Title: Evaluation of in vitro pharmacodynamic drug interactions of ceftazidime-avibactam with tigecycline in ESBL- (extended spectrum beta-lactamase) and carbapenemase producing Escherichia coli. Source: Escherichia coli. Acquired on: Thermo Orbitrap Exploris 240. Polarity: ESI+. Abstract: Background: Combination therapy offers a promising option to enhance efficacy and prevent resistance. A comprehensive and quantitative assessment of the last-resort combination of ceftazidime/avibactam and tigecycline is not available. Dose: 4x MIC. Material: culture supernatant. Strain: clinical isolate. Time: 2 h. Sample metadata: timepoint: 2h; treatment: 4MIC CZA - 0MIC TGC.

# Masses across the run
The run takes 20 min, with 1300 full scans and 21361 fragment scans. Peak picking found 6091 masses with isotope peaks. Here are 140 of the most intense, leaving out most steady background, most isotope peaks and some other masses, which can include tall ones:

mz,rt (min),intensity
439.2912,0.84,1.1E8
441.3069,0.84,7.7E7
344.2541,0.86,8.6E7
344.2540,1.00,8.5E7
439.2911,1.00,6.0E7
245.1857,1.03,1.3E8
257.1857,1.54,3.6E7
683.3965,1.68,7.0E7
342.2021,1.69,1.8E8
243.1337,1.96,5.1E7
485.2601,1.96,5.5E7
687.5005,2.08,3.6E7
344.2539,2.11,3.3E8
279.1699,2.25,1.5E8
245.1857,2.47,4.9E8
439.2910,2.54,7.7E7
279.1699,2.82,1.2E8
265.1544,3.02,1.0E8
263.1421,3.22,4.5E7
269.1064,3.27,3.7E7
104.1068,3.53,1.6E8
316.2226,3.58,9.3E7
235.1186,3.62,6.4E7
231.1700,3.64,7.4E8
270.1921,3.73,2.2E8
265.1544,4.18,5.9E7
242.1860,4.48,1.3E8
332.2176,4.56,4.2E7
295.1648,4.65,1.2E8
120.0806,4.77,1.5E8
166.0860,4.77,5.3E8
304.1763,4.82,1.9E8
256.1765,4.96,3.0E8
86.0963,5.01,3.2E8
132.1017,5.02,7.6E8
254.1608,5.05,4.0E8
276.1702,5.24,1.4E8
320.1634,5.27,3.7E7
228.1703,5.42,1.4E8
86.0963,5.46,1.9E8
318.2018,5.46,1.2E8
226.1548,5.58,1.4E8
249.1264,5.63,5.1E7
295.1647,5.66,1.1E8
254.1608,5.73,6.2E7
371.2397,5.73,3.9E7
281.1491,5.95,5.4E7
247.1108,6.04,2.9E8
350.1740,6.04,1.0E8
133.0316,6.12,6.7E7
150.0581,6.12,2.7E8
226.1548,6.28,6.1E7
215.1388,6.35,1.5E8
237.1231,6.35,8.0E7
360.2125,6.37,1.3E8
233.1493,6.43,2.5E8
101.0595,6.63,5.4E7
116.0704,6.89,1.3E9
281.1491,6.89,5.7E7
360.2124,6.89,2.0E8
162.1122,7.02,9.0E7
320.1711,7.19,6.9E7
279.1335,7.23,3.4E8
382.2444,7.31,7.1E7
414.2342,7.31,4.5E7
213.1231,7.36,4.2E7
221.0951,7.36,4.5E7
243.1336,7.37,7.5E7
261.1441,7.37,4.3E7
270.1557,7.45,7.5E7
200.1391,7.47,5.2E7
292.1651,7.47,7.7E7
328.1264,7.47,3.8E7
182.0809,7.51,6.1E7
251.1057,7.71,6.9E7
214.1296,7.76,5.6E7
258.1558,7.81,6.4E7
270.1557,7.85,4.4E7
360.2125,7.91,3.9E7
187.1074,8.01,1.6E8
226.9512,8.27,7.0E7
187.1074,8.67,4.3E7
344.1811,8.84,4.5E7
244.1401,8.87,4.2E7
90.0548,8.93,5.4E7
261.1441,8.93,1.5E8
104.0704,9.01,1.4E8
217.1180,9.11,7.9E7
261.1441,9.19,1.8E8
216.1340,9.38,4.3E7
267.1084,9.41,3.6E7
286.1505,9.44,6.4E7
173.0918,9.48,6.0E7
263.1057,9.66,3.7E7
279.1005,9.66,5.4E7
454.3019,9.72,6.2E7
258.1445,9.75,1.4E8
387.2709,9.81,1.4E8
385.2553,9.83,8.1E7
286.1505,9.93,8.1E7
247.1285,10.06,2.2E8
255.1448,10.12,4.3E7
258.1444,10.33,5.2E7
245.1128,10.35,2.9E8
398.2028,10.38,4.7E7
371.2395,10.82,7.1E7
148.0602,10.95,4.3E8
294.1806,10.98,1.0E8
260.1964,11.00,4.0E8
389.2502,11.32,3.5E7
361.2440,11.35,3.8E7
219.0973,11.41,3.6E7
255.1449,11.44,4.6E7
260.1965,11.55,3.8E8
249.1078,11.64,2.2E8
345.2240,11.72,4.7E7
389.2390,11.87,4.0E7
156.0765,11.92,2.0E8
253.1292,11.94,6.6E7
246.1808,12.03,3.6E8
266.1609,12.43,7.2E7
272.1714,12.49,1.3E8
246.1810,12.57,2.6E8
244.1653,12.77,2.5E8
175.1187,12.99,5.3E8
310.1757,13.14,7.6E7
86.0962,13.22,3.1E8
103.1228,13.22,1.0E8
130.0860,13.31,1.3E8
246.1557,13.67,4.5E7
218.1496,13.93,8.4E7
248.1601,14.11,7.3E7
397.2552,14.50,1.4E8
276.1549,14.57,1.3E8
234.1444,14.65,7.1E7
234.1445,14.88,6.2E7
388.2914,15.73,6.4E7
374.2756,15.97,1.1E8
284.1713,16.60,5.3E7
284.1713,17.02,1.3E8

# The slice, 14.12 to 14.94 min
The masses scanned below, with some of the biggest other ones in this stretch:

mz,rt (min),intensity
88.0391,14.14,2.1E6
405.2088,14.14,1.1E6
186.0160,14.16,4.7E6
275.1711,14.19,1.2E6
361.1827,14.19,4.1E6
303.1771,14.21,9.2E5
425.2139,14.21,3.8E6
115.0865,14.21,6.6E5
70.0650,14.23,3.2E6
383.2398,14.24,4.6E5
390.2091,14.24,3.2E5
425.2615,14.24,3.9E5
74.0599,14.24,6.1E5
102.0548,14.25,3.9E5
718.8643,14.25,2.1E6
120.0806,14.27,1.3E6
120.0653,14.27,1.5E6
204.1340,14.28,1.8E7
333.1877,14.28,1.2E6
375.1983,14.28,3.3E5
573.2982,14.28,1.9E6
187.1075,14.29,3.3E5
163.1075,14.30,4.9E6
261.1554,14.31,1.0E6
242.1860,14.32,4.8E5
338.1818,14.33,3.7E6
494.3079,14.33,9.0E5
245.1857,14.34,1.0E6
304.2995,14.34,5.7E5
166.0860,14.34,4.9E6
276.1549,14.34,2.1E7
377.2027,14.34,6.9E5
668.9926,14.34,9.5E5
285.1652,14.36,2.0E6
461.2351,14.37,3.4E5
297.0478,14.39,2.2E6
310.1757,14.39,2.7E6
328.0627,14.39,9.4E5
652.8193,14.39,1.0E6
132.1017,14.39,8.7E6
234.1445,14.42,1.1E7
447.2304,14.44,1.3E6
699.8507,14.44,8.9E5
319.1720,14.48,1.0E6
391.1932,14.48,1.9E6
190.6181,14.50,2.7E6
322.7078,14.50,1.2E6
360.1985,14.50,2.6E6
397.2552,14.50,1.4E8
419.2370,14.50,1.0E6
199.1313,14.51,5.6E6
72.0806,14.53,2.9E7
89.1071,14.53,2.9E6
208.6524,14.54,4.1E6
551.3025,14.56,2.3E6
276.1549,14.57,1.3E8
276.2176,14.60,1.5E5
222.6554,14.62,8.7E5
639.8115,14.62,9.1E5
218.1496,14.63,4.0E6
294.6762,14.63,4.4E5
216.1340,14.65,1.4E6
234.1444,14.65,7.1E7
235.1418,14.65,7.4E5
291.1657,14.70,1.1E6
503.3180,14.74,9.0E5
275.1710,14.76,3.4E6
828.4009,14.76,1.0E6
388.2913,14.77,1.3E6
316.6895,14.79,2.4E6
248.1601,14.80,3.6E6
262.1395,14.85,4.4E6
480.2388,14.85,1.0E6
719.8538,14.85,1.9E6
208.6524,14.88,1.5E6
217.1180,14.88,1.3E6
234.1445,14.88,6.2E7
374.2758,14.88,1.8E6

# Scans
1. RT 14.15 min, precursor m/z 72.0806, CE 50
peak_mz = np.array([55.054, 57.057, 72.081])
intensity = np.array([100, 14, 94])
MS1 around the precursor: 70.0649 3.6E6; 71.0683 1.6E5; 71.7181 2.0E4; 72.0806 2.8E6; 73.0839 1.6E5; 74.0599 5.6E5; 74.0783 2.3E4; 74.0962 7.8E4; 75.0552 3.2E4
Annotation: The ion is C4H10N+. Possibly formed in the source. Confidence 1.00.

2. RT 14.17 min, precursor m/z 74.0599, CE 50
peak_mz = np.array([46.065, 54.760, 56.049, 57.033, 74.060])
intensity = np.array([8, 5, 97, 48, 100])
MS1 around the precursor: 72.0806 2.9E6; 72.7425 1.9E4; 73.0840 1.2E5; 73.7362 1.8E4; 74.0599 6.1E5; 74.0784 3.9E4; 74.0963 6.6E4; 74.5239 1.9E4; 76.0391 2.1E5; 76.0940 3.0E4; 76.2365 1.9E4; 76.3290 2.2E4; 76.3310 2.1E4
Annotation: The ion is C3H8NO+. Possibly formed in the source. Confidence 1.00.

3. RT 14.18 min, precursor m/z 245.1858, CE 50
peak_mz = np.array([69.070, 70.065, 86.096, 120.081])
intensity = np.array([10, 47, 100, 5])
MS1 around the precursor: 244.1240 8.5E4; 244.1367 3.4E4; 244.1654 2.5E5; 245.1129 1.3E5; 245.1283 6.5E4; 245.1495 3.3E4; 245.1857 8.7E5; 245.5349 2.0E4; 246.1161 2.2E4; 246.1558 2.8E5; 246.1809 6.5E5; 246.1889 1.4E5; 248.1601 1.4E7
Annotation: Tentatively H-Leu-Ile-OH, CCC(C)C(NC(=O)C(N)CC(C)C)C(=O)O or a related isomer (C12H24N2O3, [M+H]+). Confidence 0.57. Likely class: Carboxylic acids and derivatives.

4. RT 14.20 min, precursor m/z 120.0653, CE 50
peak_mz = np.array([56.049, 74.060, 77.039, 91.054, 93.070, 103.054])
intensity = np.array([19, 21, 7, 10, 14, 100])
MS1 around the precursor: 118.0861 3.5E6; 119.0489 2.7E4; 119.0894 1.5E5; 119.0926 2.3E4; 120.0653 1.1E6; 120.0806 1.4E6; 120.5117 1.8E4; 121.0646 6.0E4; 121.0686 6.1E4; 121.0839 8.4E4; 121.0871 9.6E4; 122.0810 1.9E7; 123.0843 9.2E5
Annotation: The ion is C4H10NO3+. The spectrum may be mixed.

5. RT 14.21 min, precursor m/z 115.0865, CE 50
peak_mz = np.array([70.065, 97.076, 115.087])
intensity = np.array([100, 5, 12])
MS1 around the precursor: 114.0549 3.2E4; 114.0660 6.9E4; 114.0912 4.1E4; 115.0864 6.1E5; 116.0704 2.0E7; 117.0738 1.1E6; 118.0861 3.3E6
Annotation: The ion is C5H11N2O+. Confidence 1.00. Likely class: Carboxylic acids and derivatives.
Structure candidates, most likely first: 3-aminopiperidin-2-one, NC1CCCNC1=O as [M+H]+ (27%) | Ornithine, NCCCC(N)C(=O)O as [M+H-H2O]+ (27%) | prolinamide, NC(=O)C1CCCN1 as [M+H]+ (7%) | something else (39%)

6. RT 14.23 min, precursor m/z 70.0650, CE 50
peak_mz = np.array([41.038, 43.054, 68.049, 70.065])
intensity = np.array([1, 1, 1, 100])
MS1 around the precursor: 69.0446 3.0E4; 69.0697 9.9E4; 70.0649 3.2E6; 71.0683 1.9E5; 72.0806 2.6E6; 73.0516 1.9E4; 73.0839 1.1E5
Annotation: The ion is C4H8N+. Possibly formed in the source. Confidence 0.99.

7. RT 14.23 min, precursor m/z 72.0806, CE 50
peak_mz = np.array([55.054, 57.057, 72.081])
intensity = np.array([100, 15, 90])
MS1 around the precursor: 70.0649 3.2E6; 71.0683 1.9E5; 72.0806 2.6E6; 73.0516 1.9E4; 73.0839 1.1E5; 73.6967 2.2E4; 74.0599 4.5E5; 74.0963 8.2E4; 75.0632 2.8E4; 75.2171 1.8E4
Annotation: The ion is C4H10N+. Possibly formed in the source. Confidence 1.00.

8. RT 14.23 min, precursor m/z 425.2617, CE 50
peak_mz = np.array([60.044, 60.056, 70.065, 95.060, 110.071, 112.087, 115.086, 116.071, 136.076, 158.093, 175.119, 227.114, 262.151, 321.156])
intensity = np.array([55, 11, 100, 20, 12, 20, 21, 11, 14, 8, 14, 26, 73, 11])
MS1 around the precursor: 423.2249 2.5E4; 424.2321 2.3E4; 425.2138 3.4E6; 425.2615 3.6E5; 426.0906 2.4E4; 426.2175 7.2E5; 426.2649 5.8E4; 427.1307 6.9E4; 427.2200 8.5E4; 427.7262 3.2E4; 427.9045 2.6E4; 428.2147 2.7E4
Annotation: Tentatively CCC(C)C(NC(=O)C(N)CCCN=C(N)N)C(=O)NC(Cc1cnc[nH]1)C(=O)O or a related isomer (C18H32N8O4, [M+H]+). This scan alone may not settle the call. Confidence 0.50. The spectrum may be mixed.

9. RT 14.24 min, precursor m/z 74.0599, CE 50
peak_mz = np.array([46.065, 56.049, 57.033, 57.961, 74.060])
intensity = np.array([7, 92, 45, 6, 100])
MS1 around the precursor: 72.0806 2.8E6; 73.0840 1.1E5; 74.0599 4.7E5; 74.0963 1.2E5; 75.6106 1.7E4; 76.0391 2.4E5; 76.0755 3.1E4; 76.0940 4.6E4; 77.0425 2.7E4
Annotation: The ion is C3H8NO+. Possibly formed in the source. Confidence 1.00.

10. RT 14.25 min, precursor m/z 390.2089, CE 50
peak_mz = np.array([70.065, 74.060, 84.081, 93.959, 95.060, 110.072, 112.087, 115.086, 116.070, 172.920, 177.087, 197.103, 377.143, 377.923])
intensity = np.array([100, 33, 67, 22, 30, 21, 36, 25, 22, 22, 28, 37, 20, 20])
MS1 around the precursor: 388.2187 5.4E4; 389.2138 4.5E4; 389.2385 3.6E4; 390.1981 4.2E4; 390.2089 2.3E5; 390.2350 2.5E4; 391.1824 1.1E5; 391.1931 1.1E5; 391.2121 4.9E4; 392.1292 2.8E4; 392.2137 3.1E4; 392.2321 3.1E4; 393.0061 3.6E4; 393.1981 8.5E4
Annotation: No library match. Tentative formulas, best first: C14H28N7O6+, score 0.17. Small ions: 112.087 C5H10N3+, 95.060 C5H7N2+, 84.081 C5H10N+, 74.060 C3H8NO+, 70.065 C4H8N+. Possible markers: 84.081 (lysine or pipecolate immonium), 70.065 (proline immonium).

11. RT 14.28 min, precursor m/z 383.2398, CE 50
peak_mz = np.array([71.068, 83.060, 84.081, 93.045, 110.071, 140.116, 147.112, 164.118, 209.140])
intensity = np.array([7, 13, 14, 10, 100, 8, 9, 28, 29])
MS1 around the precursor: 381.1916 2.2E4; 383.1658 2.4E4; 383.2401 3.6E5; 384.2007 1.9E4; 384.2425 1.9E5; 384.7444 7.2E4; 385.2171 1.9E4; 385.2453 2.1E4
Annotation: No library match. No formula scored well. Small ions: 164.118 C9H14N3+, 110.071 C5H8N3+, 93.045 C5H5N2+, 84.081 C5H10N+, 83.060 C4H7N2+. Possible markers: 110.071 (histidine immonium).

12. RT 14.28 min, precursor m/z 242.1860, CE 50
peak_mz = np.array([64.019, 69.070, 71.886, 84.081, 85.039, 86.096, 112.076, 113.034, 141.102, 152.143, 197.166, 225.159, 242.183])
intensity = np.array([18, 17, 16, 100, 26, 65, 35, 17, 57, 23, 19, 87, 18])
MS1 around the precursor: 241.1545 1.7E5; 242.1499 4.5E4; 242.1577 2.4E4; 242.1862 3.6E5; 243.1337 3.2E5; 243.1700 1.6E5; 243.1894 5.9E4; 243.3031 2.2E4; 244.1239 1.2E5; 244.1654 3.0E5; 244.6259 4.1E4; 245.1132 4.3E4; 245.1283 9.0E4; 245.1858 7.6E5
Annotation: C12H24N3O2+; most likely C12H23N3O2 as [M+H]+. No structure assigned. Confidence 0.73.
Structure candidates for C12H23N3O2 [M+H]+, most likely first: 3-(4-aminobutyl)-6-(2-methylpropyl)piperazine-2,5-dione, CC(C)CC1NC(=O)C(CCCCN)NC1=O (34%) | 3-(4-aminobutyl)-6-[(2S)-butan-2-yl]piperazine-2,5-dione, CCC(C)C1NC(=O)C(CCCCN)NC1=O (in silico) (12%) | something else (54%)

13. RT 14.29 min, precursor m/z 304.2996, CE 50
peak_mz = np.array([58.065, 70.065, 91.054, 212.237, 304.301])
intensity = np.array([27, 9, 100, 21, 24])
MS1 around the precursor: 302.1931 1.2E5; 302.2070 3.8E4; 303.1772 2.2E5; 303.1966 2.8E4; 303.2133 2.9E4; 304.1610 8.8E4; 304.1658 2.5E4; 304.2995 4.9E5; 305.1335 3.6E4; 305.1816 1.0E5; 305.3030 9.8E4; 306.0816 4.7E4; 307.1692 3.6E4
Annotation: Assigned ions: 212.237 C14H30N+, 91.054 C7H7+, 70.065 C4H8N+, 58.065 C3H8N+. The ion is C21H38N+. Confidence 1.00. Likely class: Benzene and substituted derivatives.

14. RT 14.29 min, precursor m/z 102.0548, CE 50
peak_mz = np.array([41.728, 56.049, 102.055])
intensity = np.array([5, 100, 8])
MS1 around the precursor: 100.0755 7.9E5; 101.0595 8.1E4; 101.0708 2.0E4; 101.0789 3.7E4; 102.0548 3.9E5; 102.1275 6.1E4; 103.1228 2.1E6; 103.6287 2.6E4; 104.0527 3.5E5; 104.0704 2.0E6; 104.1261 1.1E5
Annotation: The ion is C4H8NO2+. This scan alone may not settle the call. Confidence 0.98.
Structure candidates for C4H7NO2 [M+H]+, most likely first: 2-hydroxybut-3-enamide, C=CC(O)C(N)=O (9%) | 1-methylaziridine-2-carboxylic acid, CN1CC1C(=O)O (4%) | something else (87%)

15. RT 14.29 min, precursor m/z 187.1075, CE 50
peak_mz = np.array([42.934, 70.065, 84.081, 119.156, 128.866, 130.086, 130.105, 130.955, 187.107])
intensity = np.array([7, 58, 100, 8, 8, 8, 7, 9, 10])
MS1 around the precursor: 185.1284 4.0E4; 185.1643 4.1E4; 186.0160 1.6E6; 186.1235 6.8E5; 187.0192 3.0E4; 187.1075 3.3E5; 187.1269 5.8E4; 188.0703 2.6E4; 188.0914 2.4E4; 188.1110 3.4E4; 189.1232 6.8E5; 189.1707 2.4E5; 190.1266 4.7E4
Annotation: Peaks explained: 130.086 C6H12NO2+, 84.081 C5H10N+, 70.065 C4H8N+. The ion is C8H15N2O3+. Confidence 1.00.

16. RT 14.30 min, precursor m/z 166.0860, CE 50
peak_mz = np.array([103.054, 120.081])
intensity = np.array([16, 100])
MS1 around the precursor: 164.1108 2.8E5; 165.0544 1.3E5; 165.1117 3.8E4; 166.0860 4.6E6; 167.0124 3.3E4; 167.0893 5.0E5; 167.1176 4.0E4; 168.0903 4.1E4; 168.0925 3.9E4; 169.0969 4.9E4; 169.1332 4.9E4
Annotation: C9H11NO2, seen as [M+H]+. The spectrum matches Phenylalanine, NC(Cc1ccccc1)C(=O)O (MSI level 2).

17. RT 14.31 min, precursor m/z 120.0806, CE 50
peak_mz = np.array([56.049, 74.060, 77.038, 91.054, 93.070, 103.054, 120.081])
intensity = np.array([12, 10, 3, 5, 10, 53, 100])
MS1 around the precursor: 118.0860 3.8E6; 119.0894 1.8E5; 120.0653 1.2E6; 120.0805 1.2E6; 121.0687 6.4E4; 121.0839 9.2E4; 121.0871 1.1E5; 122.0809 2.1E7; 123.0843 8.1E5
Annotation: The ion is C8H10N+. Possibly formed in the source. Confidence 1.00.

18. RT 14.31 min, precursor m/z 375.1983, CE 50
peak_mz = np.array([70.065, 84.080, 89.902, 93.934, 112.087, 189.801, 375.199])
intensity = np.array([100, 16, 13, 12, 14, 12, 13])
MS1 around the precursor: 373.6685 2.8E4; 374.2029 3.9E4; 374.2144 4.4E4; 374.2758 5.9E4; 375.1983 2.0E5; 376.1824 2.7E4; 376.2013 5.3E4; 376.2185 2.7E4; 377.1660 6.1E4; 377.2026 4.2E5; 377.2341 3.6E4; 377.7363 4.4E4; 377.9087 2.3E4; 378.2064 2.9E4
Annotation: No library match. No formula scored well. Small ions: 84.080 C5H10N+, 70.065 C4H8N+. Possible markers: 84.080 (lysine or pipecolate immonium), 70.065 (proline immonium).

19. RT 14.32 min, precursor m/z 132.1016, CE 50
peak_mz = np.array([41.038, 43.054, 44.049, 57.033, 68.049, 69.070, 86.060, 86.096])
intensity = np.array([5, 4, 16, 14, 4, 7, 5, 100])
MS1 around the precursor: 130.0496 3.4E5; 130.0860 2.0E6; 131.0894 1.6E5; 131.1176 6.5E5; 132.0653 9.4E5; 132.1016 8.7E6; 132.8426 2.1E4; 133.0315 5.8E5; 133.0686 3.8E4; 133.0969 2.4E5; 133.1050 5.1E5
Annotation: Formula C6H13NO2, ion [M+H]+. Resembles Leucine (CC(C)CC(N)C(=O)O) but not peak for peak; possibly an isomer. Ambiguous: Norleucine (CCCCC(N)C(=O)O) fits too. (Organic acids and derivatives / Carboxylic acids and derivatives)

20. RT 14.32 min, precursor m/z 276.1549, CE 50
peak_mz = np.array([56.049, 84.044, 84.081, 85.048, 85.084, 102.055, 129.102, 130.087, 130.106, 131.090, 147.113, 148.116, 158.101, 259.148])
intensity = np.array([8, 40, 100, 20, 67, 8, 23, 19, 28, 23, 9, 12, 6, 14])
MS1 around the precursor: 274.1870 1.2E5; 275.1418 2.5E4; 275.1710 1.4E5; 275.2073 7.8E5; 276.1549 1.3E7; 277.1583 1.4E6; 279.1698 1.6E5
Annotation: Assigned product ions: 84.081 C5H10N+, 84.044 C4H6NO+. C11H22N3O5+; most likely C11H21N3O5 as [M+H]+. No structure assigned. Confidence 1.00. Likely class: Carboxylic acids and derivatives.
Structure candidates for C11H21N3O5 [M+H]+, most likely first: H-Glu-Lys-OH, NCCCCC(NC(=O)C(N)CCC(=O)O)C(=O)O (23%) | gamma-Glutamyllysine, NCCCCC(NC(=O)CCC(N)C(=O)O)C(=O)O (20%) | lysylglutamic acid, NCCCCC(N)C(=O)NC(CCC(=O)O)C(=O)O (6%) | something else (51%)

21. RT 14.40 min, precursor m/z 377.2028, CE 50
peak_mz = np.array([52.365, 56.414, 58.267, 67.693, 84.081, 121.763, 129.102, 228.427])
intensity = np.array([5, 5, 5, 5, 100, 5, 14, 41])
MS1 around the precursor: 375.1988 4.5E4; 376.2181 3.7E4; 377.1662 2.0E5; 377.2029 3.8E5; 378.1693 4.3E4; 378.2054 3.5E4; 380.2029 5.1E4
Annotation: C15H29N4O7+; most likely C15H28N4O7 as [M+H]+. No structure assigned. Confidence 0.97.

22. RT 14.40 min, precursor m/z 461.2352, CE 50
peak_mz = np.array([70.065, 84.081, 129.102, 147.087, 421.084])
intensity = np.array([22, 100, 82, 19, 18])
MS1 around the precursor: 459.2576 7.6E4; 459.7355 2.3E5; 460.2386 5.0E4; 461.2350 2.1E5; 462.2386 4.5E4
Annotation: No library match. No formula scored well. Small ions: 129.102 C6H13N2O+, 84.081 C5H10N+, 70.065 C4H8N+. Possible markers: 84.081 (lysine or pipecolate immonium), 70.065 (proline immonium).

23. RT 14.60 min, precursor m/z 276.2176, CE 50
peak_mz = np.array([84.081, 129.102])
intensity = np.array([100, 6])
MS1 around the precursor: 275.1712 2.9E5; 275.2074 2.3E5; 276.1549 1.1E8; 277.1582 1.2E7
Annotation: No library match. No formula scored well. Small ions: 84.081 C5H10N+. Possible markers: 84.081 (lysine or pipecolate immonium). The spectrum may be mixed.

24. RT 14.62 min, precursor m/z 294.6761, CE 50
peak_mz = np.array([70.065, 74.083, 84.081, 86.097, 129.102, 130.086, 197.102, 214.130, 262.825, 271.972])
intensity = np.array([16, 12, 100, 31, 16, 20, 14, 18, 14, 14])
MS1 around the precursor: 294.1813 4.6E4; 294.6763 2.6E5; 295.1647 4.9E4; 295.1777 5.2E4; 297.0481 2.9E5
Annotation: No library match. No formula scored well. Small ions: 86.097 C5H12N+, 84.081 C5H10N+, 70.065 C4H8N+. Possible markers: 86.097 (leucine or isoleucine immonium), 84.081 (lysine or pipecolate immonium), 70.065 (proline immonium).

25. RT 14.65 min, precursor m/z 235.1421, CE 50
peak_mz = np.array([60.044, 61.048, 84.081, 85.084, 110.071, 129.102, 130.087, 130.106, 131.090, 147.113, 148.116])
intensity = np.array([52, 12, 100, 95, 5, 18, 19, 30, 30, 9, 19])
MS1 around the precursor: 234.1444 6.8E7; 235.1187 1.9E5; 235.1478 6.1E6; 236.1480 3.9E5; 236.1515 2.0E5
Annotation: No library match. No formula scored well. Small ions: 147.113 C6H15N2O2+, 129.102 C6H13N2O+, 84.081 C5H10N+, 60.044 C2H6NO+. Possible markers: 84.081 (lysine or pipecolate immonium). The spectrum may be mixed.

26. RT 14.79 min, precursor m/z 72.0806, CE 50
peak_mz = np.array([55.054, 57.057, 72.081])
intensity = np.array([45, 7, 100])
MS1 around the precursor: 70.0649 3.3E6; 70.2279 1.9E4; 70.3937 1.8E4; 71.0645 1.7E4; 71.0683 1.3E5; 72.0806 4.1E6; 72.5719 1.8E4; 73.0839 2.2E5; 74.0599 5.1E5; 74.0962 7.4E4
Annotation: The ion is C4H10N+. Possibly formed in the source. Confidence 1.00.

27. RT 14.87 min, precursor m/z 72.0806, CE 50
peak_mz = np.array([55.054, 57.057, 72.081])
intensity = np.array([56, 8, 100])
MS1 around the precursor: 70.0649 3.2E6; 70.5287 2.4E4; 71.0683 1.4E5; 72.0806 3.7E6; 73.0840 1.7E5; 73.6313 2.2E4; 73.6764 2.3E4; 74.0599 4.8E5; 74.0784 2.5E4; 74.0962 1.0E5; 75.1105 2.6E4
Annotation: The ion is C4H10N+. Possibly formed in the source. Confidence 1.00.

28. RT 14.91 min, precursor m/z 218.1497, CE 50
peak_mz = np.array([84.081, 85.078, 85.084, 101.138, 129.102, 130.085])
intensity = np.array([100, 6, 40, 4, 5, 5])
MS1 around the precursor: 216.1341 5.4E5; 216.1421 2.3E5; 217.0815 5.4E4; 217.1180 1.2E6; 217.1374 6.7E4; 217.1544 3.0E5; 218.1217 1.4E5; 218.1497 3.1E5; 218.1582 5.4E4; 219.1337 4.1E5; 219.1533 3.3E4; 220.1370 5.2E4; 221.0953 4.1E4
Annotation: Assigned product ions: 129.102 C6H13N2O+, 84.081 C5H10N+. The ion is C9H20N3O3+. Confidence 0.99. Likely class: Carboxylic acids and derivatives.

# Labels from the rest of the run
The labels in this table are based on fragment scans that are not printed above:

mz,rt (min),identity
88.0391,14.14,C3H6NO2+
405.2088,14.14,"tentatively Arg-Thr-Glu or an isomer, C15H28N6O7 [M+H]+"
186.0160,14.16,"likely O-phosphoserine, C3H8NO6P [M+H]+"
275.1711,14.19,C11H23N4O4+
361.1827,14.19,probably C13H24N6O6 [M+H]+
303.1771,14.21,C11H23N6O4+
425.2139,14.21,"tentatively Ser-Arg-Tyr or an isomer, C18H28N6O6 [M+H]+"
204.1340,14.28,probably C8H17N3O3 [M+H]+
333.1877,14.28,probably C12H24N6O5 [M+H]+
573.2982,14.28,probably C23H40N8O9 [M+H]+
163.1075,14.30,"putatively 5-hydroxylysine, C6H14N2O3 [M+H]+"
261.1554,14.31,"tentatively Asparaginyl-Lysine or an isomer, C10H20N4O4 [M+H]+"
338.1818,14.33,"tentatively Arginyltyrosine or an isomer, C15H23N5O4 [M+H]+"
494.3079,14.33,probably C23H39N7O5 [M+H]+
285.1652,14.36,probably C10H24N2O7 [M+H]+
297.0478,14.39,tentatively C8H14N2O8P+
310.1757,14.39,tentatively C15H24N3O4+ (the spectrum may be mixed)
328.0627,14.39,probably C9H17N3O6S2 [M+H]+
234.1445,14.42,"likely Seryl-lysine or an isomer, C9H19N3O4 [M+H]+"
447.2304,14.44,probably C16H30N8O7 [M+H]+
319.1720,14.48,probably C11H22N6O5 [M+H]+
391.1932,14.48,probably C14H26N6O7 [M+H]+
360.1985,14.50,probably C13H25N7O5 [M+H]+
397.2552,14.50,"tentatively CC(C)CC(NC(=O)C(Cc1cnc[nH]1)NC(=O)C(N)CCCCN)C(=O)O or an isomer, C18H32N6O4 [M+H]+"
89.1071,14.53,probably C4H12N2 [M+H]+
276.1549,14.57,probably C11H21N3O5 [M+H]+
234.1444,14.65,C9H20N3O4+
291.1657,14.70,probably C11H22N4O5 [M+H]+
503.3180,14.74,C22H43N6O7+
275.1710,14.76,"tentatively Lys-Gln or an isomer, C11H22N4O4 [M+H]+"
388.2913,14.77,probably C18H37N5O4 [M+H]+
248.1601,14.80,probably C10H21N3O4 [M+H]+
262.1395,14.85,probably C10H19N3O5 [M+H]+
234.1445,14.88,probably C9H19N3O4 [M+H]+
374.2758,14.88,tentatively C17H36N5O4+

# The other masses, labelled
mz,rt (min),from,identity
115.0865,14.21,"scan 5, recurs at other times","C5H11N2O+ (perhaps background, or a peak's tail)"
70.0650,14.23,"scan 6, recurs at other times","C4H8N+ (perhaps background, or a peak's tail)"
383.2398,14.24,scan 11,unassigned
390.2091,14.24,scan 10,unassigned
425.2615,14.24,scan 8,"tentatively CCC(C)C(NC(=O)C(N)CCCN=C(N)N)C(=O)NC(Cc1cnc[nH]1)C(=O)O or an isomer, C18H32N8O4 [M+H]+ (the spectrum may be mixed)"
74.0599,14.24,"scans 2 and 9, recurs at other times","C3H8NO+ (perhaps background, or a peak's tail)"
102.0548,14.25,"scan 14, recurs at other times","probably C4H8NO2+ (perhaps background, or a peak's tail)"
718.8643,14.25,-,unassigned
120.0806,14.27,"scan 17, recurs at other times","C8H10N+ (perhaps background, or a peak's tail)"
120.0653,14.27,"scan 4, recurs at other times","probably C4H10NO3+ (the spectrum may be mixed) (perhaps background, or a peak's tail)"
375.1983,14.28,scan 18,unassigned
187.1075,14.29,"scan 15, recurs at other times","C8H15N2O3+ (perhaps background, or a peak's tail)"
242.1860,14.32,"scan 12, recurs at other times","probably C12H23N3O2 [M+H]+ (perhaps background, or a peak's tail)"
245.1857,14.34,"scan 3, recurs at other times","tentatively H-Leu-Ile-OH or an isomer, C12H24N2O3 [M+H]+ (perhaps background, or a peak's tail)"
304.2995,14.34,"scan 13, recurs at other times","C21H38N+ (perhaps background, or a peak's tail)"
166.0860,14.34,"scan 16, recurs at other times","putatively Phenylalanine, C9H11NO2 [M+H]+ (perhaps background, or a peak's tail)"
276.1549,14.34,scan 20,probably C11H21N3O5 [M+H]+
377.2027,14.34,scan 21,probably C15H28N4O7 [M+H]+
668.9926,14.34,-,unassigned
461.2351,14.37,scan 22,unassigned
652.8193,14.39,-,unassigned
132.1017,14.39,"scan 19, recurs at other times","tentatively Leucine or an isomer, C6H13NO2 [M+H]+ (perhaps background, or a peak's tail)"
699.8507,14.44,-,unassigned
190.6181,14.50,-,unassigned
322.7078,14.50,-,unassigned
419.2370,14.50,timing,probably [M+Na]+ of the molecule that gives 397.2552 (C18H32N6O4)
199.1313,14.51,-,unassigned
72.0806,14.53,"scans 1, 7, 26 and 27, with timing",probably [M+H-NH3]+ of the molecule that gives 89.1071 (C4H12N2)
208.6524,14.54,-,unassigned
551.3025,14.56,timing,probably [2M+H]+ of the molecule that gives 276.1549 (C11H21N3O5)
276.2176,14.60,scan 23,unassigned
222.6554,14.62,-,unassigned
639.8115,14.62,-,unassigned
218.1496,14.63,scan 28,C9H20N3O3+
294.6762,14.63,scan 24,unassigned
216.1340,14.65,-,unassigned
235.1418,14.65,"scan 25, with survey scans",probably an isotope peak of 234.1444
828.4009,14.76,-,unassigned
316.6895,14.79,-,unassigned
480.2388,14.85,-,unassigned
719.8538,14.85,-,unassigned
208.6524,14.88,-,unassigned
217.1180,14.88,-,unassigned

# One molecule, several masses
- At 14.50 min, 2 masses probably come from one molecule, tentatively CC(C)CC(NC(=O)C(Cc1cnc[nH]1)NC(=O)C(N)CCCCN)C(=O)O or an isomer (C18H32N6O4): 397.2552 [M+H]+ and 419.2370 [M+Na]+.
- At 14.53 min, 2 masses probably come from one molecule, C4H12N2: 89.1071 [M+H]+ and 72.0806 [M+H-NH3]+.
- At 14.57 min, 2 masses probably come from one molecule, C11H21N3O5: 276.1549 [M+H]+ and 551.3025 [2M+H]+.